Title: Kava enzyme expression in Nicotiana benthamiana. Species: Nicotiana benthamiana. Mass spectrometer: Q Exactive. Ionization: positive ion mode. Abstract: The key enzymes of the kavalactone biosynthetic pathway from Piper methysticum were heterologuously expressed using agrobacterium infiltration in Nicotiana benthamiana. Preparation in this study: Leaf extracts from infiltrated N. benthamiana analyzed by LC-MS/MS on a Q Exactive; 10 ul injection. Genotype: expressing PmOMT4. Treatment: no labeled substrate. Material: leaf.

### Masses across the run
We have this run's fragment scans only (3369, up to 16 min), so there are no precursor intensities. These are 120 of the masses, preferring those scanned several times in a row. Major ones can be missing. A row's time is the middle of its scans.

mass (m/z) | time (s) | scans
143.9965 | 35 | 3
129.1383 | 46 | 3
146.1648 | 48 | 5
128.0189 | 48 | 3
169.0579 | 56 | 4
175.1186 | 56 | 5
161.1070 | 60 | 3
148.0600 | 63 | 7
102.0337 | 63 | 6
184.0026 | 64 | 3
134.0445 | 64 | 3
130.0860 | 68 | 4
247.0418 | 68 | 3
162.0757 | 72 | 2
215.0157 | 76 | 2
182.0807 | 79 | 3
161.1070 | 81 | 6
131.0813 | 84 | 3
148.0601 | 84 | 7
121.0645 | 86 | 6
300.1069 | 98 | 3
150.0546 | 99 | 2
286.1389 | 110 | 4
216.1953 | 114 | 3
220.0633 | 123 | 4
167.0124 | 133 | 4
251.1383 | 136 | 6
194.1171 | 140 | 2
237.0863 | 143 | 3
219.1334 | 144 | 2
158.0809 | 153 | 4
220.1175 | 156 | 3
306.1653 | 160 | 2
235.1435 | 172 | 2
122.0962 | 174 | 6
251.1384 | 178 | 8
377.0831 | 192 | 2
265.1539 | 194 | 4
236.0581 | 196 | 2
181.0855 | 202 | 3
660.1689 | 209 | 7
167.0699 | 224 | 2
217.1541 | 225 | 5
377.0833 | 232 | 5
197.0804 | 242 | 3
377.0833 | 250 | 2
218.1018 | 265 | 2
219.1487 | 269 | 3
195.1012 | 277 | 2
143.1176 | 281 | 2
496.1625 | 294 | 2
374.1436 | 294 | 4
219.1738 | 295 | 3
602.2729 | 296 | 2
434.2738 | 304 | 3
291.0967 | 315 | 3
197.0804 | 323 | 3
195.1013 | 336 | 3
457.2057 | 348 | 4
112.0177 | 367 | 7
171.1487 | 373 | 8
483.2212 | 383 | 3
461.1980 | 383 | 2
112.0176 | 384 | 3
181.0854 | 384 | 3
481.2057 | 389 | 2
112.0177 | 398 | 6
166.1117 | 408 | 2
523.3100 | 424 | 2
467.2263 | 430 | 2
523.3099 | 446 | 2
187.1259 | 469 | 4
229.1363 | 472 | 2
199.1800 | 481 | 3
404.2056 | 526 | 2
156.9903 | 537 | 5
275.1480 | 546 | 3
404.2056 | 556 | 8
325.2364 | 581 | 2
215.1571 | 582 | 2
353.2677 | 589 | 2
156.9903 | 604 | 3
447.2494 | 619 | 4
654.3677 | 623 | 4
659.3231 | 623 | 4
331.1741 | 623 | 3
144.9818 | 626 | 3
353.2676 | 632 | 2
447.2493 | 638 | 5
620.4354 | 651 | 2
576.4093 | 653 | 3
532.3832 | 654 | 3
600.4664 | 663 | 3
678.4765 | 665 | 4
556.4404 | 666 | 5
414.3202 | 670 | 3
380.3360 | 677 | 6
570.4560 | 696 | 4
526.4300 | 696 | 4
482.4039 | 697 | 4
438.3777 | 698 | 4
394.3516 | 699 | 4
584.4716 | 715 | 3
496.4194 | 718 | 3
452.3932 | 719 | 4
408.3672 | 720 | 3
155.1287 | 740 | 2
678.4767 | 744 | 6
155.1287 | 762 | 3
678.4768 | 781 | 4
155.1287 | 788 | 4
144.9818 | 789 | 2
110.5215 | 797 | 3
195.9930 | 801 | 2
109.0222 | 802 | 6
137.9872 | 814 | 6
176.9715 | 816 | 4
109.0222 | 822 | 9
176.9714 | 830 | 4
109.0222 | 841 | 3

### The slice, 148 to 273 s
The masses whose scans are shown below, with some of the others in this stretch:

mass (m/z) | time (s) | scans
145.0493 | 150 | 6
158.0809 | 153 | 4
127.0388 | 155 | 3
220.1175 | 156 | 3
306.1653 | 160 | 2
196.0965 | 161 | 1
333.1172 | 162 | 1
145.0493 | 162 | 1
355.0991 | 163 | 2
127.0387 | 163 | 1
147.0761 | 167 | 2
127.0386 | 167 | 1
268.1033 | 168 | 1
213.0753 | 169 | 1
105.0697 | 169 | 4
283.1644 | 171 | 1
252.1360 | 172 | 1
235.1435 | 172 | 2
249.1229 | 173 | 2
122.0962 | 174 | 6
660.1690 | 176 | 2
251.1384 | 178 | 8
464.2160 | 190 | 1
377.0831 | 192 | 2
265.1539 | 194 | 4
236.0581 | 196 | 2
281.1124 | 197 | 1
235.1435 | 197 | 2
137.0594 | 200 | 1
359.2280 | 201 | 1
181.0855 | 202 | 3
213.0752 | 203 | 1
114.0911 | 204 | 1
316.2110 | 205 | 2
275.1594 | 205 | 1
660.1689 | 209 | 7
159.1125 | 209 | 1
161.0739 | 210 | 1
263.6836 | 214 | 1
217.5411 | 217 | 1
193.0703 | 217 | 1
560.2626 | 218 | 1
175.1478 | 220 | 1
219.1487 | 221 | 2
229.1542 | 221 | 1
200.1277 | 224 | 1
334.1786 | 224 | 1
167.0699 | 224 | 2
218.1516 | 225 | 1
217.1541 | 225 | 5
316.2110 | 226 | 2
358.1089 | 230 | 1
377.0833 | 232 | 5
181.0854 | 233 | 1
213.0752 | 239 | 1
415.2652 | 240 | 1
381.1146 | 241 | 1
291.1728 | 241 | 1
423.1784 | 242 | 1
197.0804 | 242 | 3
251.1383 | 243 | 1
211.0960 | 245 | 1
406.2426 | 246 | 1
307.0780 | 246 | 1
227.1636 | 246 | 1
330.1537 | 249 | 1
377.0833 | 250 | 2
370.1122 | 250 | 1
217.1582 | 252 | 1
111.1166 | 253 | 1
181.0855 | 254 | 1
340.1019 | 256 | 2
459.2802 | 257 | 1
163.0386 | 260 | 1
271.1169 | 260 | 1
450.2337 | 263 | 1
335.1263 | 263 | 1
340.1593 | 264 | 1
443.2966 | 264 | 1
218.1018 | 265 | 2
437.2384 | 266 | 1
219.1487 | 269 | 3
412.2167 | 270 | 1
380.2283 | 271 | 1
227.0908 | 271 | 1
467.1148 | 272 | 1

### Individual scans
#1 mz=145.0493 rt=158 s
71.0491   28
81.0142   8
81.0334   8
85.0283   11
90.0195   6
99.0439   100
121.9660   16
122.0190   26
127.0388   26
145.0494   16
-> Composition C6H9O4+; not identified further.
Assigned peaks:
- m/z 71.0491 C4H7O+
- m/z 81.0334 C5H5O+
- m/z 85.0283 C4H5O2+
- m/z 99.0439 C5H7O2+
- m/z 127.0388 C6H7O3+
- m/z 145.0494 C6H9O4+ precursor

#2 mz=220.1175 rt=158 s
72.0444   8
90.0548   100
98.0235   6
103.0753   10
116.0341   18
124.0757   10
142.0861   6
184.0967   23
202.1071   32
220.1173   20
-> [M+H]+, C9H17NO5, OC(C(=O)NCCC(=O)O)C(C)(C)CO, pantothenic acid [level 2].
Assigned peaks:
- m/z 72.0444 C3H6NO+
- m/z 90.0548 C3H8NO2+
- m/z 98.0235 C4H4NO2+
- m/z 103.0753 C5H11O2+ from *C(O)C(C)(C)CO
- m/z 116.0341 C4H6NO3+ from *C(=O)NCCC(=O)O
- m/z 124.0757 C7H10NO+
- m/z 142.0861 C7H12NO2+
- m/z 184.0967 C9H14NO3+
- m/z 202.1071 C9H16NO4+
- m/z 220.1173 C9H18NO5+ precursor

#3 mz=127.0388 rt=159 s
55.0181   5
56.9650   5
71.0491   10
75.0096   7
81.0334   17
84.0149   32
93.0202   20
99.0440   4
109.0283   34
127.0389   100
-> Composition C6H7O3+; not identified further.
Assigned peaks:
- m/z 55.0181 C3H3O+
- m/z 71.0491 C4H7O+
- m/z 81.0334 C5H5O+
- m/z 99.0440 C5H7O2+
- m/z 109.0283 C6H5O2+
- m/z 127.0389 C6H7O3+ precursor

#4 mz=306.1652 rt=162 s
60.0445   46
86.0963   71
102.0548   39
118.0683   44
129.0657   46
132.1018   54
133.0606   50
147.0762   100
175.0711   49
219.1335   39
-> Likely formula C12H23N3O6 ([M+H]+, ion C12H24N3O6+).
Assigned peaks:
- m/z 60.0445 C2H6NO+
- m/z 86.0963 C5H12N+
- m/z 102.0548 C4H8NO2+
- m/z 129.0657 C5H9N2O2+
- m/z 132.1018 C6H14NO2+
- m/z 133.0606 C4H9N2O3+
- m/z 147.0762 C5H11N2O3+
- m/z 175.0711 C6H11N2O4+
- m/z 219.1335 C9H19N2O4+
Candidates for C12H23N3O6 [M+H]+, with the chance of each:
- 0.10 Ser-Ser-Leu, CC(C)CC(NC(=O)C(CO)NC(=O)C(N)CO)C(=O)O
- 0.06 Ser-Ser-Ile, CCC(C)C(NC(=O)C(CO)NC(=O)C(N)CO)C(=O)O
- 0.84 other

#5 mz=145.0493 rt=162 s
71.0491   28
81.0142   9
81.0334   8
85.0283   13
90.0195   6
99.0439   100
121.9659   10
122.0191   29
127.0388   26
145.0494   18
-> Composition C6H9O4+; not identified further.
Assigned peaks:
- m/z 71.0491 C4H7O+
- m/z 81.0334 C5H5O+
- m/z 85.0283 C4H5O2+
- m/z 99.0439 C5H7O2+
- m/z 127.0388 C6H7O3+
- m/z 145.0494 C6H9O4+ precursor

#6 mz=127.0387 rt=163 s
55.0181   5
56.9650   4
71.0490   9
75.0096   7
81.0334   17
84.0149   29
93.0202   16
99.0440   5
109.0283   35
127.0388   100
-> Composition C6H7O3+; not identified further.
Assigned peaks:
- m/z 55.0181 C3H3O+
- m/z 71.0490 C4H7O+
- m/z 81.0334 C5H5O+
- m/z 99.0440 C5H7O2+
- m/z 109.0283 C6H5O2+
- m/z 127.0388 C6H7O3+ precursor

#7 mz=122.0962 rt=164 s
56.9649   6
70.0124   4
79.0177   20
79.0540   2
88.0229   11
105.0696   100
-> Composition C8H12N+; not identified further.
Assigned peaks:
- m/z 105.0696 C8H9+

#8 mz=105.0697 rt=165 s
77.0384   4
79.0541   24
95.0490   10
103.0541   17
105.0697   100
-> Composition C8H9+; not identified further.
Assigned peaks:
- m/z 77.0384 C6H5+
- m/z 79.0541 C6H7+
- m/z 105.0697 C8H9+ precursor

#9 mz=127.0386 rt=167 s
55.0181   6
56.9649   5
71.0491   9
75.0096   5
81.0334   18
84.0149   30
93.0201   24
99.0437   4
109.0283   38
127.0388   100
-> Composition C6H7O3+; not identified further.
Assigned peaks:
- m/z 55.0181 C3H3O+
- m/z 71.0491 C4H7O+
- m/z 81.0334 C5H5O+
- m/z 99.0437 C5H7O2+
- m/z 109.0283 C6H5O2+
- m/z 127.0388 C6H7O3+ precursor

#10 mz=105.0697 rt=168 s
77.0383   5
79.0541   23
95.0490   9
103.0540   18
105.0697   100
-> Composition C8H9+; not identified further.
Assigned peaks:
- m/z 77.0383 C6H5+
- m/z 79.0541 C6H7+
- m/z 105.0697 C8H9+ precursor

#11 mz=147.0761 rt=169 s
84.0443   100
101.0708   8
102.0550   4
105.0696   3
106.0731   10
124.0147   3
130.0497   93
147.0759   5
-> Level 2: Glutamine | C5H10N2O3 | [M+H]+ | NC(=O)CCC(N)C(=O)O.
Assigned peaks:
- m/z 84.0443 C4H6NO+
- m/z 101.0708 C4H9N2O+
- m/z 102.0550 C4H8NO2+
- m/z 130.0497 C5H8NO3+
- m/z 147.0759 C5H11N2O3+ precursor

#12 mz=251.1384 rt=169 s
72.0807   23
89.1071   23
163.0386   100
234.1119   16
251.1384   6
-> [M+H]+ of C13H18N2O3. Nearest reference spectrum Caffeoyl putrescin, c1c(C=CC(=O)NCCCCN)ccc(O)c1O; the fit is partial, so an isomer is as likely.
Assigned peaks:
- m/z 72.0807 C4H10N+
- m/z 89.1071 C4H13N2+
- m/z 163.0386 C9H7O3+
- m/z 234.1119 C13H16NO3+
- m/z 251.1384 C13H19N2O3+ precursor

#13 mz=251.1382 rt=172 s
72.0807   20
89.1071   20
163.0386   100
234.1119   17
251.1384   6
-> [M+H]+ of C13H18N2O3. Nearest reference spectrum Caffeoyl putrescin, NCCCCNC(=O)C=Cc1ccc(O)c(O)c1; the fit is partial, so an isomer is as likely.
Assigned peaks:
- m/z 72.0807 C4H10N+
- m/z 89.1071 C4H13N2+
- m/z 163.0386 C9H7O3+
- m/z 234.1119 C13H16NO3+
- m/z 251.1384 C13H19N2O3+ precursor

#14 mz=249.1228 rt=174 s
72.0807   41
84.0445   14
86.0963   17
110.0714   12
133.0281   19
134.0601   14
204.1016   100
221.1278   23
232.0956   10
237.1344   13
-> Composition C13H17N2O3+; not identified further.
Assigned peaks:
- m/z 72.0807 C4H10N+
- m/z 84.0445 C4H6NO+
- m/z 86.0963 C5H12N+
- m/z 133.0281 C8H5O2+
- m/z 134.0601 C8H8NO+
- m/z 204.1016 C12H14NO2+
- m/z 221.1278 C12H17N2O2+
- m/z 232.0956 C13H14NO3+
Candidates for C13H16N2O3 [M+H]+, with the chance of each:
- 0.17 NCCCCNC(=O)C=CC1=CC(=O)C(=O)C=C1 (in silico)
- 0.83 other

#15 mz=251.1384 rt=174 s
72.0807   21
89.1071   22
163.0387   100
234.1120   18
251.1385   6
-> [M+H]+ of C13H18N2O3. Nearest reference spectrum Caffeoyl putrescin, Oc1cc(C=CC(=O)NCCCCN)ccc1O; the fit is partial, so an isomer is as likely.
Assigned peaks:
- m/z 72.0807 C4H10N+
- m/z 89.1071 C4H13N2+
- m/z 163.0387 C9H7O3+
- m/z 234.1120 C13H16NO3+
- m/z 251.1385 C13H19N2O3+ precursor

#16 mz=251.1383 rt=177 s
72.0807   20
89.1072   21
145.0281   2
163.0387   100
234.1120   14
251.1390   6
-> [M+H]+ of C13H18N2O3. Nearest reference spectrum Caffeoyl putrescin, NCCCCNC(=O)C=Cc1ccc(O)c(O)c1; the fit is partial, so an isomer is as likely.
Assigned peaks:
- m/z 72.0807 C4H10N+
- m/z 89.1072 C4H13N2+
- m/z 163.0387 C9H7O3+
- m/z 234.1120 C13H16NO3+
- m/z 251.1390 C13H19N2O3+ precursor

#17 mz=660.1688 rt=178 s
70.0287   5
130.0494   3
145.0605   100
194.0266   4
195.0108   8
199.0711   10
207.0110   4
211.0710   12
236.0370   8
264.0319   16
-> Composition C26H34N3O15S+; not identified further. Class: Carboxylic acids and derivatives.
Assigned peaks:
- m/z 70.0287 C3H4NO+
- m/z 145.0605 C5H9N2O3+
- m/z 194.0266 C9H8NO2S+
- m/z 195.0108 C9H7O3S+
- m/z 199.0711 C8H11N2O4+
- m/z 211.0710 C9H11N2O4+
- m/z 236.0370 C11H10NO3S+
- m/z 264.0319 C12H10NO4S+

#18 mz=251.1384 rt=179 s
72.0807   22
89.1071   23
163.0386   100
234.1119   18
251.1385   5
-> Formula C13H18N2O3, ion [M+H]+. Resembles Caffeoyl putrescin (NCCCCNC(=O)C=Cc1ccc(O)c(O)c1) but not peak for peak; possibly an isomer.
Assigned peaks:
- m/z 72.0807 C4H10N+
- m/z 89.1071 C4H13N2+
- m/z 163.0386 C9H7O3+
- m/z 234.1119 C13H16NO3+
- m/z 251.1385 C13H19N2O3+ precursor

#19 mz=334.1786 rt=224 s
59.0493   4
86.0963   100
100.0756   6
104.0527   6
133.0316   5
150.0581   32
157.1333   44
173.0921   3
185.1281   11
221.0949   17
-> Likely formula C14H27N3O4S ([M+H]+, ion C14H28N3O4S+).
Assigned peaks:
- m/z 86.0963 C5H12N+
- m/z 100.0756 C5H10NO+
- m/z 104.0527 C4H10NS+
- m/z 133.0316 C5H9O2S+
- m/z 150.0581 C5H12NO2S+
- m/z 157.1333 C8H17N2O+
- m/z 185.1281 C9H17N2O2+
- m/z 221.0949 C8H17N2O3S+
Candidates for C14H27N3O4S [M+H]+, with the chance of each:
- 0.50 Ile-Ala-Met, CCC(C)C(N)C(=O)NC(C)C(=O)NC(CCSC)C(=O)O
- 0.50 other

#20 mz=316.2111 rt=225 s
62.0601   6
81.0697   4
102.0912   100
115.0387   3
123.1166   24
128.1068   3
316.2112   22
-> Likely formula C16H29NO5 ([M+H]+, ion C16H30NO5+).
Assigned peaks:
- m/z 62.0601 C2H8NO+
- m/z 102.0912 C5H12NO+
- m/z 123.1166 C9H15+
- m/z 316.2112 C16H30NO5+ precursor
Candidates for C16H29NO5 [M+H]+, with the chance of each:
- 0.11 COC(=O)CCC(=O)OCCN1C(C)(C)CC(O)CC1(C)C
- 0.03 CC1(C)CC(OC(=O)CCCC(=O)O)CC(C)(C)N1CCO (in silico)
- 0.03 COC(=O)CCC(=O)OC1CC(C)(C)N(CCO)C(C)(C)C1 (in silico)
- 0.83 other

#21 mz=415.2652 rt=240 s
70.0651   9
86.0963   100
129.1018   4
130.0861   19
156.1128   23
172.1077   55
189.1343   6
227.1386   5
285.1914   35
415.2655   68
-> Likely formula C18H34N6O5 ([M+H]+, ion C18H35N6O5+). Class: Polypeptides.
Assigned peaks:
- m/z 70.0651 C4H8N+
- m/z 86.0963 C5H12N+
- m/z 129.1018 C6H13N2O+
- m/z 130.0861 C6H12NO2+
- m/z 156.1128 C7H14N3O+
- m/z 172.1077 C7H14N3O2+
- m/z 189.1343 C7H17N4O2+
- m/z 227.1386 C11H19N2O3+
- m/z 285.1914 C13H25N4O3+
- m/z 415.2655 C18H35N6O5+ precursor

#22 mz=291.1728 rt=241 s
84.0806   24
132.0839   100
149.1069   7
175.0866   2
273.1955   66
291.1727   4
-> Likely formula C13H26N2O3S ([M+H]+, ion C13H27N2O3S+).
Assigned peaks:
- m/z 84.0806 C5H10N+
- m/z 132.0839 C6H14NS+
- m/z 149.1069 C9H13N2+
- m/z 291.1727 C13H27N2O3S+ precursor

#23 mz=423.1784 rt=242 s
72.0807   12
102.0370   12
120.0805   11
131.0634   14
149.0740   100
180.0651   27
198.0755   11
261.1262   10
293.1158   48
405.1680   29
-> Likely formula C17H30N2O8S ([M+H]+, ion C17H31N2O8S+).
Assigned peaks:
- m/z 72.0807 C4H10N+
- m/z 102.0370 C4H8NS+
- m/z 120.0805 C8H10N+
- m/z 131.0634 C5H11N2S+
- m/z 149.0740 C5H13N2OS+
- m/z 180.0651 C9H10NO3+
- m/z 198.0755 C9H12NO4+
- m/z 261.1262 C11H21N2O3S+
- m/z 293.1158 C11H21N2O5S+
- m/z 405.1680 C17H29N2O7S+
Candidates for C17H30N2O8S [M+H]+, with the chance of each:
- 0.11 CC(C)(CO)C(O)C(=O)NCCC(=O)NCCSC(=O)CC(O)CCC(=O)O
- 0.05 CC(O)(CC(=O)O)CC(=O)SCCNC(=O)CCNC(=O)C(O)C(C)(C)CO (in silico)
- 0.84 other

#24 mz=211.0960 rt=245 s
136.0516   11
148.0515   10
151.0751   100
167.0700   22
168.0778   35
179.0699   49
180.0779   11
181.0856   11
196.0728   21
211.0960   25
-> Composition C11H15O4+; not identified further.
Assigned peaks:
- m/z 136.0516 C8H8O2+•
- m/z 148.0515 C9H8O2+•
- m/z 151.0751 C9H11O2+
- m/z 167.0700 C9H11O3+
- m/z 168.0778 C9H12O3+•
- m/z 179.0699 C10H11O3+
- m/z 180.0779 C10H12O3+•
- m/z 181.0856 C10H13O3+
- m/z 196.0728 C10H12O4+•
- m/z 211.0960 C11H15O4+ precursor

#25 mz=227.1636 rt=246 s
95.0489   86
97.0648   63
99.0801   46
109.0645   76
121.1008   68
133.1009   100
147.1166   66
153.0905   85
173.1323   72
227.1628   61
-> Likely formula C13H22O3 ([M+H]+, ion C13H23O3+).
Assigned peaks:
- m/z 95.0489 C6H7O+
- m/z 97.0648 C6H9O+
- m/z 99.0801 C6H11O+
- m/z 109.0645 C7H9O+
- m/z 121.1008 C9H13+
- m/z 133.1009 C10H13+
- m/z 147.1166 C11H15+
- m/z 153.0905 C9H13O2+
- m/z 173.1323 C13H17+
- m/z 227.1628 C13H23O3+ precursor

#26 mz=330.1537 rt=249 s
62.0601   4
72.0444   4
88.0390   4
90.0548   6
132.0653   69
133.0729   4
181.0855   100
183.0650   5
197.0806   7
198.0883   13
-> Composition C15H24NO7+; not identified further.
Assigned peaks:
- m/z 90.0548 C3H8NO2+
- m/z 132.0653 C5H10NO3+
- m/z 181.0855 C10H13O3+
- m/z 183.0650 C9H11O4+
- m/z 197.0806 C10H13O4+
- m/z 198.0883 C10H14O4+•

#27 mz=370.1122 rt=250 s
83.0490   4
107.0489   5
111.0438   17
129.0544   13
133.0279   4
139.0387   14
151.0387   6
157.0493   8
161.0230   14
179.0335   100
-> Composition C16H20NO9+; not identified further.
Assigned peaks:
- m/z 83.0490 C5H7O+
- m/z 107.0489 C7H7O+
- m/z 111.0438 C6H7O2+
- m/z 129.0544 C6H9O3+
- m/z 139.0387 C7H7O3+
- m/z 151.0387 C8H7O3+
- m/z 157.0493 C7H9O4+
- m/z 161.0230 C9H5O3+
- m/z 179.0335 C9H7O4+

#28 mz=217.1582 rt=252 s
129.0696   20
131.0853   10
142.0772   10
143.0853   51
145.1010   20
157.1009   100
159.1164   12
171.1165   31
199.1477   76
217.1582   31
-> Composition C15H21O+; not identified further.
Assigned peaks:
- m/z 129.0696 C10H9+
- m/z 131.0853 C10H11+
- m/z 142.0772 C11H10+•
- m/z 143.0853 C11H11+
- m/z 145.1010 C11H13+
- m/z 157.1009 C12H13+
- m/z 159.1164 C12H15+
- m/z 171.1165 C13H15+
- m/z 199.1477 C15H19+
- m/z 217.1582 C15H21O+ precursor

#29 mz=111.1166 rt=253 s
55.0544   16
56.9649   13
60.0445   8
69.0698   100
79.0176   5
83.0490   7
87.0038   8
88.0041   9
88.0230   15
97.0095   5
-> Composition C8H15+; not identified further.
Assigned peaks:
- m/z 55.0544 C4H7+
- m/z 69.0698 C5H9+

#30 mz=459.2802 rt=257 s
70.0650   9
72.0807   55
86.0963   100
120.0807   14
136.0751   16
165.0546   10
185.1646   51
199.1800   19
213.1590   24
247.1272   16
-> Likely formula C21H38N4O7 ([M+H]+, ion C21H39N4O7+).
Assigned peaks:
- m/z 70.0650 C4H8N+
- m/z 72.0807 C4H10N+
- m/z 86.0963 C5H12N+
- m/z 120.0807 C8H10N+
- m/z 136.0751 C8H10NO+
- m/z 165.0546 C9H9O3+
- m/z 185.1646 C10H21N2O+
- m/z 199.1800 C11H23N2O+
- m/z 213.1590 C11H21N2O2+

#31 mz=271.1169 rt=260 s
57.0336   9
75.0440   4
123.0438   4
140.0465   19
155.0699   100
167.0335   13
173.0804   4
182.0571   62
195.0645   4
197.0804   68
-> Likely formula C13H18O6 ([M+H]+, ion C13H19O6+).
Assigned peaks:
- m/z 57.0336 C3H5O+
- m/z 140.0465 C7H8O3+•
- m/z 155.0699 C8H11O3+
- m/z 167.0335 C8H7O4+
- m/z 182.0571 C9H10O4+•
- m/z 195.0645 C10H11O4+
- m/z 197.0804 C10H13O4+

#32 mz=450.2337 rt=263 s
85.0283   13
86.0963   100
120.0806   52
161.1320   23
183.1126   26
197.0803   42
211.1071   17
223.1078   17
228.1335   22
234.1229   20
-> Composition C21H32N5O6+; not identified further.
Assigned peaks:
- m/z 85.0283 C4H5O2+
- m/z 86.0963 C5H12N+
- m/z 120.0806 C8H10N+
- m/z 161.1320 C12H17+
- m/z 183.1126 C9H15N2O2+
- m/z 197.0803 C10H13O4+
- m/z 211.1071 C10H15N2O3+
- m/z 223.1078 C11H15N2O3+
- m/z 228.1335 C10H18N3O3+
- m/z 234.1229 C12H16N3O2+

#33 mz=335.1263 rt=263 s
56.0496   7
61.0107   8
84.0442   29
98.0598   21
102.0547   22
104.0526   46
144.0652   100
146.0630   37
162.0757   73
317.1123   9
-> Likely formula C13H22N2O6S ([M+H]+, ion C13H23N2O6S+). Class: Carboxylic acids and derivatives.
Assigned peaks:
- m/z 56.0496 C3H6N+
- m/z 61.0107 C2H5S+
- m/z 84.0442 C4H6NO+
- m/z 98.0598 C5H8NO+
- m/z 102.0547 C4H8NO2+
- m/z 104.0526 C4H10NS+
- m/z 144.0652 C6H10NO3+
- m/z 146.0630 C6H12NOS+
- m/z 162.0757 C6H12NO4+
Candidates for C13H22N2O6S [M+H]+, with the chance of each:
- 0.20 COC(=O)C(CCC(=O)O)NC(=O)C(CCSC)NC(C)=O (in silico)
- 0.80 other

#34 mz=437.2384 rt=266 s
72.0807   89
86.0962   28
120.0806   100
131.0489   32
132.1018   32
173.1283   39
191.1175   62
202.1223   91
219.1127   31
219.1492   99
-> Likely formula C21H32N4O6 ([M+H]+, ion C21H33N4O6+). Class: Polypeptides.
Assigned peaks:
- m/z 72.0807 C4H10N+
- m/z 86.0962 C5H12N+
- m/z 120.0806 C8H10N+
- m/z 131.0489 C9H7O+
- m/z 132.1018 C6H14NO2+
- m/z 173.1283 C8H17N2O2+
- m/z 191.1175 C11H15N2O+
- m/z 202.1223 C13H16NO+
- m/z 219.1127 C12H15N2O2+
- m/z 219.1492 C13H19N2O+

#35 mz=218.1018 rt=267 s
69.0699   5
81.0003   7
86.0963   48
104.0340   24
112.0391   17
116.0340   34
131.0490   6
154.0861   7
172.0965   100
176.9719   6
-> Likely formula C9H15NO5 ([M+H]+, ion C9H16NO5+). Class: Carboxylic acids and derivatives.
Assigned peaks:
- m/z 69.0699 C5H9+
- m/z 86.0963 C5H12N+
- m/z 104.0340 C3H6NO3+
- m/z 112.0391 C5H6NO2+
- m/z 116.0340 C4H6NO3+
- m/z 154.0861 C8H12NO2+
- m/z 172.0965 C8H14NO3+
Candidates for C9H15NO5 [M+H]+, with the chance of each:
- 0.20 2-[(2-carboxyacetyl)amino]-4-methylpentanoic acid, CC(C)CC(NC(=O)CC(=O)O)C(=O)O (in silico)
- 0.80 other

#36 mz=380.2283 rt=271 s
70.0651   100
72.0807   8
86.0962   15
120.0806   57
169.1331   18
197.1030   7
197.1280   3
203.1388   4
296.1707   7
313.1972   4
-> Candidate ion formulas, none certain: C18H30N5O4+, score 0.59. If right, neutral C18H29N5O4, [M+H]+. Under C18H30N5O4+: peaks explained: 296.1707 C13H22N5O3+, 203.1388 C9H19N2O3+, 197.1030 C8H13N4O2+, 169.1331 C9H17N2O+, 120.0806 C8H10N+, 86.0962 C5H12N+, 72.0807 C4H10N+, 70.0651 C4H8N+.

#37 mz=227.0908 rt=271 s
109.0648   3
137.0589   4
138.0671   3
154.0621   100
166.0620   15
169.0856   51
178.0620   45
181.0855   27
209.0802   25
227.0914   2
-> Likely formula C11H14O5 ([M+H]+, ion C11H15O5+).
Assigned peaks:
- m/z 137.0589 C8H9O2+
- m/z 154.0621 C8H10O3+•
- m/z 166.0620 C9H10O3+•
- m/z 169.0856 C9H13O3+
- m/z 178.0620 C10H10O3+•
- m/z 181.0855 C10H13O3+
- m/z 209.0802 C11H13O4+
- m/z 227.0914 C11H15O5+ precursor
Candidates for C11H14O5 [M+H]+, with the chance of each:
- 0.33 2-hydroxy-1-(3,4,5-trimethoxyphenyl)ethanone, COc1cc(C(=O)CO)cc(OC)c1OC
- 0.03 COc1cc(C(=O)CO)c(C)c(O)c1OC
- 0.64 other

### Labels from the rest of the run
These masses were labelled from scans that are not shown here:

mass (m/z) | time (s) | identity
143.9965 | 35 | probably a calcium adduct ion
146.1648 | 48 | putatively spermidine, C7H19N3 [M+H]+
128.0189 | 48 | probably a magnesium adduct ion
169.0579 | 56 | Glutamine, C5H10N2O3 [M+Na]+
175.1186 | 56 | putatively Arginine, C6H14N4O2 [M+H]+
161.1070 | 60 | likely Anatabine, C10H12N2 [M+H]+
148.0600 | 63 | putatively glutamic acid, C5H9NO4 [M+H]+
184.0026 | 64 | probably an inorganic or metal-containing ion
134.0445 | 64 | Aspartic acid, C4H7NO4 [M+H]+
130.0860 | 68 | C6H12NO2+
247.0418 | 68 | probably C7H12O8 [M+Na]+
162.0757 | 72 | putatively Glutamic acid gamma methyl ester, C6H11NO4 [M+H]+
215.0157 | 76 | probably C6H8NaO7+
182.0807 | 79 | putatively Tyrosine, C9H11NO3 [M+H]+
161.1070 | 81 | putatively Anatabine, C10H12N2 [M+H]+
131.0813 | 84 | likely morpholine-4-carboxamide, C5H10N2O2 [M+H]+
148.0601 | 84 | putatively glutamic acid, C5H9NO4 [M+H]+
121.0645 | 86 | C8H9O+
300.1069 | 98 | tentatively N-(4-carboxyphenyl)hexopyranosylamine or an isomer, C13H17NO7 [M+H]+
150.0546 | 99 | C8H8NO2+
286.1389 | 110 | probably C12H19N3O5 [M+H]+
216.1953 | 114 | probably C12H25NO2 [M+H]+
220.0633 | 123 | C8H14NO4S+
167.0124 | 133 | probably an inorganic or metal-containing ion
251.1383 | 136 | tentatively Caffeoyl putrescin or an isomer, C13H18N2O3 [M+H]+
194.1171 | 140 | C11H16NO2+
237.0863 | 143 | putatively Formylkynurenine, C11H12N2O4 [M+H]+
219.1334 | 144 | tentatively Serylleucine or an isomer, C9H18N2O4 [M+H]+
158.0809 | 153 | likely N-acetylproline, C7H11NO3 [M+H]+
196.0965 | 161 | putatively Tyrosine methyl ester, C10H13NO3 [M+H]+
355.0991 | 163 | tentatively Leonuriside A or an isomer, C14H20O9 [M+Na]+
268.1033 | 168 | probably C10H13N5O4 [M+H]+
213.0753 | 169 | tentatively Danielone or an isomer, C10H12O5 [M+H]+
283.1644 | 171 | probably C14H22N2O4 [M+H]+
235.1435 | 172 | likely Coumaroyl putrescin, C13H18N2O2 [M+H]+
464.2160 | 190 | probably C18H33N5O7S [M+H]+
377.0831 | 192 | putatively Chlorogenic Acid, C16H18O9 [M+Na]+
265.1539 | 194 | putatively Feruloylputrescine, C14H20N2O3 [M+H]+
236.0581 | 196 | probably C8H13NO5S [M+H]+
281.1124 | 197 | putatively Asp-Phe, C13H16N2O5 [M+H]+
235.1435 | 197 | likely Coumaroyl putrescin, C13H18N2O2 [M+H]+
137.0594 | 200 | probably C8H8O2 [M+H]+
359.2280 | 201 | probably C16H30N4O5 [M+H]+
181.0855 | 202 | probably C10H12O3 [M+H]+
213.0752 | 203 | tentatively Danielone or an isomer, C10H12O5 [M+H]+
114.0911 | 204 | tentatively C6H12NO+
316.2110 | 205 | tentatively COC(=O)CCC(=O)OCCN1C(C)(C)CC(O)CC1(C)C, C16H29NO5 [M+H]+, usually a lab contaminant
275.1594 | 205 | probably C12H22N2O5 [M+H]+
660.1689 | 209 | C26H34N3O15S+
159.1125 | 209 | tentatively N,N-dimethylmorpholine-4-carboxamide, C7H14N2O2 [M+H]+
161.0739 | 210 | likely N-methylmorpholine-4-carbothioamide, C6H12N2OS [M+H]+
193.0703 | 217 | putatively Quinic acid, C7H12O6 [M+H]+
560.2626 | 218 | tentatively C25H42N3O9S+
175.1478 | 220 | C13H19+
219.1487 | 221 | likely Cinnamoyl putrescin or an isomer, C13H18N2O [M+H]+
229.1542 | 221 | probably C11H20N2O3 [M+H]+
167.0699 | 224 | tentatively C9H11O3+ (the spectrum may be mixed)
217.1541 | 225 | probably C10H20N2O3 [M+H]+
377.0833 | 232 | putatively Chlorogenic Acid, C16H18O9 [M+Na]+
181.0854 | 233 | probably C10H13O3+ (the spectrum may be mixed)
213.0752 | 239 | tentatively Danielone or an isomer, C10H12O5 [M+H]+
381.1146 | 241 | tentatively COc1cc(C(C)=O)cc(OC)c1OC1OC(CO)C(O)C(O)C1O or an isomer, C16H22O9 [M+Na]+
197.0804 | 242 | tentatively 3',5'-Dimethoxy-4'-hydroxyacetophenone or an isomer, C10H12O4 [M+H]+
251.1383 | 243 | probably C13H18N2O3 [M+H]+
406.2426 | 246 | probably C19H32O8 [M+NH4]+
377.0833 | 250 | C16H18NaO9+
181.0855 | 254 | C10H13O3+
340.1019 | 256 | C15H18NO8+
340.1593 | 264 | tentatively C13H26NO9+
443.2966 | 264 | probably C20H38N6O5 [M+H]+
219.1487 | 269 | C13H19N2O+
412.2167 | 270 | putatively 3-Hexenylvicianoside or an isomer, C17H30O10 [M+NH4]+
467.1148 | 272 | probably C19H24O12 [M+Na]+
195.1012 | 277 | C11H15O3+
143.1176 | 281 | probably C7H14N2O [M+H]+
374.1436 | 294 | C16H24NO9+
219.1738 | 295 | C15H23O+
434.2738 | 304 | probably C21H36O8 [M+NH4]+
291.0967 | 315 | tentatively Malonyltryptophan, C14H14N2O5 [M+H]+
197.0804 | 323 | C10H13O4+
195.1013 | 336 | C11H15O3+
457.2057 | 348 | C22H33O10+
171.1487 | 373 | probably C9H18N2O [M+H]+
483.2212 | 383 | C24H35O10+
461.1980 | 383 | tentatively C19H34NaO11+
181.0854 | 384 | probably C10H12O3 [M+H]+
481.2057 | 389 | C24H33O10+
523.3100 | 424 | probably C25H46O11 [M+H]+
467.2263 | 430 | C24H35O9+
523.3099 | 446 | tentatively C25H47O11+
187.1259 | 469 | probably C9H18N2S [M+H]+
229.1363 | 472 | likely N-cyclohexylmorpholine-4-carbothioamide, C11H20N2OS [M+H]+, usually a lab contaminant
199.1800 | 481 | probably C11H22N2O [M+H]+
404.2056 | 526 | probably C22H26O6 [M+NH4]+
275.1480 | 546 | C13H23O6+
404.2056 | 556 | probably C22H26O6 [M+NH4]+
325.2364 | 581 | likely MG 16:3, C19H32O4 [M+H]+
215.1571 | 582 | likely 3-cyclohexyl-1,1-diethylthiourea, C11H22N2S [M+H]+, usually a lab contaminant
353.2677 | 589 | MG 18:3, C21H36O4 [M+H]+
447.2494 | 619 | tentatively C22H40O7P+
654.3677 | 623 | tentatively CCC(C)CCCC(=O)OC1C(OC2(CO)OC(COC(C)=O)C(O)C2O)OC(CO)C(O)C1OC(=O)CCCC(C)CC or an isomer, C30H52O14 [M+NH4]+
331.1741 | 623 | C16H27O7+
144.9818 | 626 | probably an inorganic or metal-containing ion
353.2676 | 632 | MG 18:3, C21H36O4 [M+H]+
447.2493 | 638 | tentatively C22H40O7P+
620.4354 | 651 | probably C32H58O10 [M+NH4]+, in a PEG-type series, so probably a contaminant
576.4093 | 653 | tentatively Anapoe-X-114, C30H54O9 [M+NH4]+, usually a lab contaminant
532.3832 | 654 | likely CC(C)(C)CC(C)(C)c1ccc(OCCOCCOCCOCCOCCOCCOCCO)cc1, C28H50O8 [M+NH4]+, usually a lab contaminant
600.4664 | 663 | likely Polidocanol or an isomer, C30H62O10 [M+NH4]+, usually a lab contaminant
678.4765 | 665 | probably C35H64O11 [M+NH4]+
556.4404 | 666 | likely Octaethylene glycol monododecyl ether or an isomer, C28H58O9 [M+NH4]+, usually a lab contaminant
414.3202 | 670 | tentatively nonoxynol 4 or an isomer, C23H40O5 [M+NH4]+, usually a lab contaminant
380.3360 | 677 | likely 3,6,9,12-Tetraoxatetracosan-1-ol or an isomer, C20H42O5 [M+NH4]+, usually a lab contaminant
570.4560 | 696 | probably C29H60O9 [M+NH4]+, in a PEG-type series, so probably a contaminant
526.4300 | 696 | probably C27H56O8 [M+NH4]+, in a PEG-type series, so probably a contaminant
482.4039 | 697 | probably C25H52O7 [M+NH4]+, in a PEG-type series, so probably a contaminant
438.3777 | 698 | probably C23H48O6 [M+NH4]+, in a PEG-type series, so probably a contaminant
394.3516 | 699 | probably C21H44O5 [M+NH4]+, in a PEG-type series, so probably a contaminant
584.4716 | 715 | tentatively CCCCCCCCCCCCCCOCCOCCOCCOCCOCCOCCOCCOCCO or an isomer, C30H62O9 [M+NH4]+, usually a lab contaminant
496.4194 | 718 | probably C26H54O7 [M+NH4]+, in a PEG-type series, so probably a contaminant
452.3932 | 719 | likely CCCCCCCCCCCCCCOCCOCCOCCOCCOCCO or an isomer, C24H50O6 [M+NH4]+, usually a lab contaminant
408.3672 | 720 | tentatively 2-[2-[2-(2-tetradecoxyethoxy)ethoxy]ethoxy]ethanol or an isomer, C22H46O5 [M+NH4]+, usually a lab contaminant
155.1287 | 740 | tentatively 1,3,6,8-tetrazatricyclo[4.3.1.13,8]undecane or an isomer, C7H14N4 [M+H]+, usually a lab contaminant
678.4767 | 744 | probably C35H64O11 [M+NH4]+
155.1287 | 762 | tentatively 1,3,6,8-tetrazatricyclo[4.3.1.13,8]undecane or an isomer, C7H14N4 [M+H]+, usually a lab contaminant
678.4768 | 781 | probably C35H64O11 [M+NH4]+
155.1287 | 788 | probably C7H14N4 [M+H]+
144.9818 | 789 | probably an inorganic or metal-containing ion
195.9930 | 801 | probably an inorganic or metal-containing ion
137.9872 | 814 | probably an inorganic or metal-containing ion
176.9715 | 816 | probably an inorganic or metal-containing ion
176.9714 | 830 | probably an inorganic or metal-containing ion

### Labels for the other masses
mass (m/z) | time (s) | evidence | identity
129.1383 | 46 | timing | probably [M+H-NH3]+ of the molecule that gives 146.1648 (putatively spermidine)
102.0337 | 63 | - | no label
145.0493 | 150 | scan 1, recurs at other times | C6H9O4+ (perhaps background, or a peak's tail)
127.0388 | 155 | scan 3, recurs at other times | C6H7O3+ (perhaps background, or a peak's tail)
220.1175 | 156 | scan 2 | putatively pantothenic acid, C9H17NO5 [M+H]+
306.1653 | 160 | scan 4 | probably C12H23N3O6 [M+H]+
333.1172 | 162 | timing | probably [M+H]+ of the molecule that gives 355.0991 (tentatively Leonuriside A or an isomer)
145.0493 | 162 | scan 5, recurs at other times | C6H9O4+ (perhaps background, or a peak's tail)
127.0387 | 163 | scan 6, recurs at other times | C6H7O3+ (perhaps background, or a peak's tail)
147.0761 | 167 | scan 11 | putatively Glutamine, C5H10N2O3 [M+H]+
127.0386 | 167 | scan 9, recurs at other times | C6H7O3+ (perhaps background, or a peak's tail)
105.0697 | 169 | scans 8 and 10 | C8H9+
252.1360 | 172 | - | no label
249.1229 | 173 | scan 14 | C13H17N2O3+
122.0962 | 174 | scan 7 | C8H12N+
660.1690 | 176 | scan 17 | C26H34N3O15S+
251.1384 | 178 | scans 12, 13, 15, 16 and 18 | tentatively Caffeoyl putrescin or an isomer, C13H18N2O3 [M+H]+
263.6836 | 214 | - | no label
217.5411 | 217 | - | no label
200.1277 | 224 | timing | probably [M+H-NH3]+ of the molecule that gives 217.1541 (C10H20N2O3)
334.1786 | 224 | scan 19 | probably C14H27N3O4S [M+H]+
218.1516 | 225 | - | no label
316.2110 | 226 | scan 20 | probably C16H29NO5 [M+H]+
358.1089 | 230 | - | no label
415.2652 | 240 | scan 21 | probably C18H34N6O5 [M+H]+
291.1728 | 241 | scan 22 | probably C13H26N2O3S [M+H]+
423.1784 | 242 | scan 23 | probably C17H30N2O8S [M+H]+
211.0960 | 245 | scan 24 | C11H15O4+
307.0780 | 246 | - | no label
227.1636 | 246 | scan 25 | probably C13H22O3 [M+H]+
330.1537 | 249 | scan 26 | C15H24NO7+
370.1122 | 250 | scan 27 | C16H20NO9+
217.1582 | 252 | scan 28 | C15H21O+
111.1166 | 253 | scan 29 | C8H15+
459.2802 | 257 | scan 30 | probably C21H38N4O7 [M+H]+
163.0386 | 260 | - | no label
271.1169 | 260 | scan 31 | probably C13H18O6 [M+H]+
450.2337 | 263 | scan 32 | C21H32N5O6+
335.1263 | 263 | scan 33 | probably C13H22N2O6S [M+H]+
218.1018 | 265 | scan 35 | probably C9H15NO5 [M+H]+
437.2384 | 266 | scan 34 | probably C21H32N4O6 [M+H]+
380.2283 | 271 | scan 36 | no label
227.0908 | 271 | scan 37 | probably C11H14O5 [M+H]+
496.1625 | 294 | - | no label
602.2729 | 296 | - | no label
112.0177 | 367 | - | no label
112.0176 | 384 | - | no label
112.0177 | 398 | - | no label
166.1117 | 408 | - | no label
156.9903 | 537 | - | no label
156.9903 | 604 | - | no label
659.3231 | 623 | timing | probably [M+Na]+ of the molecule that gives 654.3677 (C30H52O14)
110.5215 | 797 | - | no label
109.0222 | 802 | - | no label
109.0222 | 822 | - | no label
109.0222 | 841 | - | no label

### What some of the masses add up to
- At 48 s, 2 masses probably come from one molecule, putatively spermidine (C7H19N3): 146.1648 [M+H]+ and 129.1383 [M+H-NH3]+.
- At 163 s, 2 masses probably come from one molecule, tentatively Leonuriside A or an isomer (C14H20O9): 355.0991 [M+Na]+ and 333.1172 [M+H]+.
- At 225 s, 2 masses probably come from one molecule, C10H20N2O3: 217.1541 [M+H]+ and 200.1277 [M+H-NH3]+.
- At 623 s, 2 masses probably come from one molecule, tentatively CCC(C)CCCC(=O)OC1C(OC2(CO)OC(COC(C)=O)C(O)C2O)OC(CO)C(O)C1OC(=O)CCCC(C)CC or an isomer (C30H52O14): 654.3677 [M+NH4]+ and 659.3231 [M+Na]+.